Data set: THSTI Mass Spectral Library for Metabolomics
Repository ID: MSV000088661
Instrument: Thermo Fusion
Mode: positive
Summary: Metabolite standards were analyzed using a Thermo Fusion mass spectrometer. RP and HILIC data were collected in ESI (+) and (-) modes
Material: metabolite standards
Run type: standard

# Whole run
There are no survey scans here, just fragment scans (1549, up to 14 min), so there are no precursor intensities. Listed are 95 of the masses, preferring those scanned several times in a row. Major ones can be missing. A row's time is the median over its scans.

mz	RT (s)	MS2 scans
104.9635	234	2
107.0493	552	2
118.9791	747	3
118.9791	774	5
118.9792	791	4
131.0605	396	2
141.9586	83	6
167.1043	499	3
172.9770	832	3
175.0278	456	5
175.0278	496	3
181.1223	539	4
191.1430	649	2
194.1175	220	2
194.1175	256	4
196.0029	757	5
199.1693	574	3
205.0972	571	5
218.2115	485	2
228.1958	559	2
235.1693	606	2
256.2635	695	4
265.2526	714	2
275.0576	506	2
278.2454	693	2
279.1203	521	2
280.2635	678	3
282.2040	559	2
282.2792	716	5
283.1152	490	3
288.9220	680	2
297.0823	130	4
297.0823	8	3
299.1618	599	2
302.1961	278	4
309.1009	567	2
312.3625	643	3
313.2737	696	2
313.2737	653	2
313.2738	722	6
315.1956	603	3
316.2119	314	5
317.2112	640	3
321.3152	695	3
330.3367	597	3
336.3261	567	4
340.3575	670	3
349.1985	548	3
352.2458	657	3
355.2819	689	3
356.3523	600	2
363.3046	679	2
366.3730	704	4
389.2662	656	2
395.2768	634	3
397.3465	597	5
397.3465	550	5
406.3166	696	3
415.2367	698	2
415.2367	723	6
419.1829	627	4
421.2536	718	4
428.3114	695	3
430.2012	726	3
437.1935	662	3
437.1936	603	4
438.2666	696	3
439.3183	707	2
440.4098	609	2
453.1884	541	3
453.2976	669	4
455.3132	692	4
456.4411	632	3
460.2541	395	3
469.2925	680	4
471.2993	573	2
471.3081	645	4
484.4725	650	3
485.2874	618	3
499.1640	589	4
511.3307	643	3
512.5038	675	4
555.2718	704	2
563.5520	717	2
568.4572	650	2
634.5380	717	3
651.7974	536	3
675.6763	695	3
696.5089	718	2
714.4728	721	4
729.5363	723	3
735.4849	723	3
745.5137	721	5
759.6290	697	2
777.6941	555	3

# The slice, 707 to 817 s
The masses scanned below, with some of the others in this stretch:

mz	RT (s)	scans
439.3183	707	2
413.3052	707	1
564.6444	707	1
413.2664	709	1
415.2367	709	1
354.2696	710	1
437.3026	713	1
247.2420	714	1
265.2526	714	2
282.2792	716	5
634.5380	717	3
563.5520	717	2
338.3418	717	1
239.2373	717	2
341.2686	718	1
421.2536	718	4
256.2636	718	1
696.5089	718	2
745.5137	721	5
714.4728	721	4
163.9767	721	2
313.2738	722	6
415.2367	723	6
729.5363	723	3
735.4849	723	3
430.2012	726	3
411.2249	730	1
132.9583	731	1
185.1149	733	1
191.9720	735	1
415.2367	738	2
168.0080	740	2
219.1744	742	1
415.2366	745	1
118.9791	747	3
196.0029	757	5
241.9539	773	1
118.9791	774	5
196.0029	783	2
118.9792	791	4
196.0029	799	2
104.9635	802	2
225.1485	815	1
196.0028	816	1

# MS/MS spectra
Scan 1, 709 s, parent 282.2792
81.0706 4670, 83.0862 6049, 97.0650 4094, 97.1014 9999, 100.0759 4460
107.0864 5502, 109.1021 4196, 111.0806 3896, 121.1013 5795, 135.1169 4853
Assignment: A weak lead: FA 18:1 amide, C18H35NO, [M+H]+. Confidence 0.51.
Fragment ions: 81.0706: C6H9+; 83.0862: C6H11+; 97.0650: C6H9O+; 97.1014: C7H13+; 100.0759: C5H10NO+; 107.0864: C8H11+; 109.1021: C8H13+; 111.0806: C7H11O+; 121.1013: C9H13+; 135.1169: C10H15+

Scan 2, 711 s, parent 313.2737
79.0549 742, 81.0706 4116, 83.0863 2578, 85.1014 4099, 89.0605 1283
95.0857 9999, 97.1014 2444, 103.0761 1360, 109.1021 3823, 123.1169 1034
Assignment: Probably MG 16:0, C19H38O4, as [M+H-H2O]+. Confidence 0.71.
Fragment ions: 79.0549: C6H7+; 81.0706: C6H9+; 83.0863: C6H11+; 85.1014: C6H13+; 95.0857: C7H11+; 97.1014: C7H13+; 103.0761: C5H11O2+; 109.1021: C8H13+; 123.1169: C9H15+

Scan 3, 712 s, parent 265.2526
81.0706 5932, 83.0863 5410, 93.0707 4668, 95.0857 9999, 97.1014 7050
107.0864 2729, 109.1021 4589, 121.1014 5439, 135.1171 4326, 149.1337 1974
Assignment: Elutes with scan 1, and together they fit one molecule, C18H35NO, as [M+H]+ there and [M+H-NH3]+ here. So this ion is probably C18H33O+.
Fragment ions: 81.0706: C6H9+; 83.0863: C6H11+; 93.0707: C7H9+; 95.0857: C7H11+; 97.1014: C7H13+; 107.0864: C8H11+; 109.1021: C8H13+; 121.1014: C9H13+; 135.1171: C10H15+; 149.1337: C11H17+

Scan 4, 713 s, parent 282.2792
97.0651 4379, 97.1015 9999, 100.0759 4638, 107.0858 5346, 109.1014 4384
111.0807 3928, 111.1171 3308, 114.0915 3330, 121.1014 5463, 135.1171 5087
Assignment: Composition C18H36NO+; not identified further. Confidence 1.00. Class: Fatty Acyls.
Fragment ions: 97.0651: C6H9O+; 97.1015: C7H13+; 100.0759: C5H10NO+; 107.0858: C8H11+; 109.1014: C8H13+; 111.0807: C7H11O+; 111.1171: C8H15+; 114.0915: C6H12NO+; 121.1014: C9H13+; 135.1171: C10H15+

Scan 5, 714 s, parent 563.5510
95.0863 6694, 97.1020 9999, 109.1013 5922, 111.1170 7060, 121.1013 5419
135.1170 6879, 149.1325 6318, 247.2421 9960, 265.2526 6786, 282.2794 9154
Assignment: Appears at about the same time as scan 1, and together they fit one molecule, C18H35NO, as [M+H]+ there and [2M+H]+ here. That would make the ion C36H71N2O2+.
Fragment ions: 95.0863: C7H11+; 97.1020: C7H13+; 109.1013: C8H13+; 111.1170: C8H15+; 121.1013: C9H13+; 135.1170: C10H15+; 149.1325: C11H17+; 247.2421: C18H31+; 265.2526: C18H33O+; 282.2794: C18H36NO+

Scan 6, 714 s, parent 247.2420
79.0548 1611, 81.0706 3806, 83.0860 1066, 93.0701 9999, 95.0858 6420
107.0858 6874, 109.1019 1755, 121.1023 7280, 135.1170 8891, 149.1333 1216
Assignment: Composition C18H31+; not identified further. Confidence 1.00.
Fragment ions: 79.0548: C6H7+; 81.0706: C6H9+; 83.0860: C6H11+; 93.0701: C7H9+; 95.0858: C7H11+; 107.0858: C8H11+; 109.1019: C8H13+; 121.1023: C9H13+; 135.1170: C10H15+; 149.1333: C11H17+ loss of C7H14

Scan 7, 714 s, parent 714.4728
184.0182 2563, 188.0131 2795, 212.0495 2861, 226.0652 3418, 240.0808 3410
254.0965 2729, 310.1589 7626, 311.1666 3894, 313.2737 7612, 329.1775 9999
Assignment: No formula scored well. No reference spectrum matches.

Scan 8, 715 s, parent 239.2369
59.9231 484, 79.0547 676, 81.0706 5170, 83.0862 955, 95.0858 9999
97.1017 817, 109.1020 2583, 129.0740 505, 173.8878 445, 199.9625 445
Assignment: Composition C16H31O+; not identified further. Confidence 1.00. Class: Fatty Acyls.
Fragment ions: 79.0547: C6H7+; 81.0706: C6H9+; 83.0862: C6H11+; 95.0858: C7H11+; 97.1017: C7H13+; 109.1020: C8H13+

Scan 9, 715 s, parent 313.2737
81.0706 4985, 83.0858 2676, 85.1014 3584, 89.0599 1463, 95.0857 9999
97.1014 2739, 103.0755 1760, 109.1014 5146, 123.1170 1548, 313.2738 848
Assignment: Probably MG 16:0, C19H38O4, as [M+H-H2O]+. Confidence 0.71.
Fragment ions: 81.0706: C6H9+; 83.0858: C6H11+; 85.1014: C6H13+; 95.0857: C7H11+; 97.1014: C7H13+; 103.0755: C5H11O2+; 109.1014: C8H13+; 123.1170: C9H15+; 313.2738: precursor

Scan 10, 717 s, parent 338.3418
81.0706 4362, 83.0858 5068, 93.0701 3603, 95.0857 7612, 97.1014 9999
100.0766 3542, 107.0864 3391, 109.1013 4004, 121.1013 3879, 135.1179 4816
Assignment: Likely formula C22H43NO ([M+H]+, ion C22H44NO+). Confidence 0.93. Class: Fatty Acyls.
Fragment ions: 81.0706: C6H9+; 83.0858: C6H11+; 93.0701: C7H9+; 95.0857: C7H11+; 97.1014: C7H13+; 100.0766: C5H10NO+; 107.0864: C8H11+; 109.1013: C8H13+; 121.1013: C9H13+; 135.1179: C10H15+

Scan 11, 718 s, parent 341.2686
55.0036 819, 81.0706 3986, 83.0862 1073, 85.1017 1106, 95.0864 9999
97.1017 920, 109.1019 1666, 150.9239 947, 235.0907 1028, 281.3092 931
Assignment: Composition C20H37O4+; not identified further. Confidence 0.99.
Fragment ions: 81.0706: C6H9+; 83.0862: C6H11+; 85.1017: C6H13+; 95.0864: C7H11+; 97.1017: C7H13+; 109.1019: C8H13+

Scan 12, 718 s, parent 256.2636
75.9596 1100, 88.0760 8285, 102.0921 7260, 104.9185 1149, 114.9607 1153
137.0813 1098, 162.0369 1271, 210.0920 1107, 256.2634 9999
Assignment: [M+H]+ of C16H33NO; a weak lead is Palmitamide, CCCCCCCCCCCCCCCC(N)=O or something close to it. Confidence 0.69.
Chance of each structure for C16H33NO [M+H]+: 0.35 Palmitamide, CCCCCCCCCCCCCCCC(N)=O; 0.65 something else
Fragment ions: 88.0760: C4H10NO+; 102.0921: C5H12NO+; 256.2634: precursor

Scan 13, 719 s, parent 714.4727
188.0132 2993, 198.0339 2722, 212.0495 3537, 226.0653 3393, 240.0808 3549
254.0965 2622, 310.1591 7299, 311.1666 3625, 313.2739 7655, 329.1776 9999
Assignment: No formula scored well. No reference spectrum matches.

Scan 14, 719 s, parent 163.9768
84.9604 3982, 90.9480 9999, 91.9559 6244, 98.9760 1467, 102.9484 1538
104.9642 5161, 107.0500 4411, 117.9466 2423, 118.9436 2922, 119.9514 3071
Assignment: Reads as inorganic or metal-containing ion. Confidence 0.80.

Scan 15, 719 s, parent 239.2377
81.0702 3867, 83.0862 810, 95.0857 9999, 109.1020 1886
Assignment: Likely formula C16H30O ([M+H]+, ion C16H31O+). A better scan would help confirm this. Confidence 0.84.
Fragment ions: 81.0702: C6H9+; 83.0862: C6H11+; 95.0857: C7H11+; 109.1020: C8H13+

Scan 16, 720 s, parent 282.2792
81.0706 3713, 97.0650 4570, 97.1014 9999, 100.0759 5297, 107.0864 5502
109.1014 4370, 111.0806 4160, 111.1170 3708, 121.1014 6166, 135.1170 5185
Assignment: Likely formula C18H35NO ([M+H]+, ion C18H36NO+). Confidence 0.81.
Fragment ions: 81.0706: C6H9+; 97.0650: C6H9O+; 97.1014: C7H13+; 100.0759: C5H10NO+; 107.0864: C8H11+; 109.1014: C8H13+; 111.0806: C7H11O+; 111.1170: C8H15+; 121.1014: C9H13+; 135.1170: C10H15+

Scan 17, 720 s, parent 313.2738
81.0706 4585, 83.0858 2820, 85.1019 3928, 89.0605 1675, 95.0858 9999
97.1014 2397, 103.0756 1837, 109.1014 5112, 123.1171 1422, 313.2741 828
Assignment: Composition C19H37O3+; not identified further. Confidence 1.00. Class: Glycerolipids.
Fragment ions: 81.0706: C6H9+; 83.0858: C6H11+; 85.1019: C6H13+; 95.0858: C7H11+; 97.1014: C7H13+; 103.0756: C5H11O2+; 109.1014: C8H13+; 123.1171: C9H15+; 313.2741: precursor

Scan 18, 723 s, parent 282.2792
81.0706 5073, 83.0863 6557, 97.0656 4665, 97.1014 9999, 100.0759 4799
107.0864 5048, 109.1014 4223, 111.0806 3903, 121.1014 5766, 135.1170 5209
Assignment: A weak lead: FA 18:1 amide, C18H35NO, [M+H]+. Confidence 0.51.
Fragment ions: 81.0706: C6H9+; 83.0863: C6H11+; 97.0656: C6H9O+; 97.1014: C7H13+; 100.0759: C5H10NO+; 107.0864: C8H11+; 109.1014: C8H13+; 111.0806: C7H11O+; 121.1014: C9H13+; 135.1170: C10H15+

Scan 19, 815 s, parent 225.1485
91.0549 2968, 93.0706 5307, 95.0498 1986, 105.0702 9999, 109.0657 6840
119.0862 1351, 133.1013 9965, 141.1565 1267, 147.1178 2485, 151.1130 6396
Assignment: [M+H]+ of C13H20O3, probably Methyl jasmonate, CCC=CCC1C(=O)CCC1CC(=O)OC. Confidence 0.85. Class: Fatty Acyls.
Chance of each structure for C13H20O3 [M+H]+: 0.85 Methyl jasmonate, CCC=CCC1C(=O)CCC1CC(=O)OC; 0.15 something else
Fragment ions: 91.0549: C7H7+; 93.0706: C7H9+; 95.0498: C6H7O+; 105.0702: C8H9+; 109.0657: C7H9O+; 119.0862: C9H11+; 133.1013: C10H13+ loss of C3H8O3; 147.1178: C11H15+ loss of C2H6O3; 151.1130: C10H15O+ (piece *C1CCC(=O)C1CC=CCC)

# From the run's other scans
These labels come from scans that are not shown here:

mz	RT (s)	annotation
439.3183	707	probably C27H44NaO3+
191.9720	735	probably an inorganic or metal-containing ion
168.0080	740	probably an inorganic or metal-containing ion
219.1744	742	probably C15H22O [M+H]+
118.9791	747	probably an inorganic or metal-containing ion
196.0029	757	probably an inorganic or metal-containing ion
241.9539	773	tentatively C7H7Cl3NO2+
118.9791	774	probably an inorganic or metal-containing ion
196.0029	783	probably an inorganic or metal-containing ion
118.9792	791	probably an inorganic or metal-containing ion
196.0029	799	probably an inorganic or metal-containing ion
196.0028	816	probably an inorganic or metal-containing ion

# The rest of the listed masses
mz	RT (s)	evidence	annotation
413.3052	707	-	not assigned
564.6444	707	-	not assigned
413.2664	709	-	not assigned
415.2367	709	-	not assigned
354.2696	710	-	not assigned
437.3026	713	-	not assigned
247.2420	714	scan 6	C18H31+
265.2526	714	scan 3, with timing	probably [M+H-NH3]+ of the molecule that gives 282.2792 (tentatively FA 18:1 amide), usually a lab contaminant
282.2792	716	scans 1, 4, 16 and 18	tentatively FA 18:1 amide, C18H35NO [M+H]+, usually a lab contaminant
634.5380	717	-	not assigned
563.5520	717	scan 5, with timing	probably [2M+H]+ of the molecule that gives 282.2792 (tentatively FA 18:1 amide), usually a lab contaminant
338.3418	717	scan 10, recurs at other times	probably C22H43NO [M+H]+ (perhaps background, or a peak's tail)
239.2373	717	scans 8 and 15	probably C16H30O [M+H]+
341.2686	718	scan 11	C20H37O4+
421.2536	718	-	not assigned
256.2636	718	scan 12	tentatively Palmitamide or an isomer, C16H33NO [M+H]+, usually a lab contaminant
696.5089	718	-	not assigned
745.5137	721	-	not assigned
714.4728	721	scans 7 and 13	not assigned
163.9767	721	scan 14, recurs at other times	probably an inorganic or metal-containing ion (perhaps background, or a peak's tail)
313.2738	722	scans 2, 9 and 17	likely MG 16:0, C19H38O4 [M+H-H2O]+
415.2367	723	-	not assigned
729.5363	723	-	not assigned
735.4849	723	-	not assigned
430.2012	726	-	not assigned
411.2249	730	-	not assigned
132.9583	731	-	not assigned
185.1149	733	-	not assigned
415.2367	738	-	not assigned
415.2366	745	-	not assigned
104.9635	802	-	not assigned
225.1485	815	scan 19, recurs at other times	likely Methyl jasmonate, C13H20O3 [M+H]+ (perhaps background, or a peak's tail)

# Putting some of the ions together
- At 716 s, 3 masses probably come from one molecule, tentatively FA 18:1 amide (C18H35NO), usually a lab contaminant: 282.2792 [M+H]+, 563.5520 [2M+H]+ and 265.2526 [M+H-NH3]+.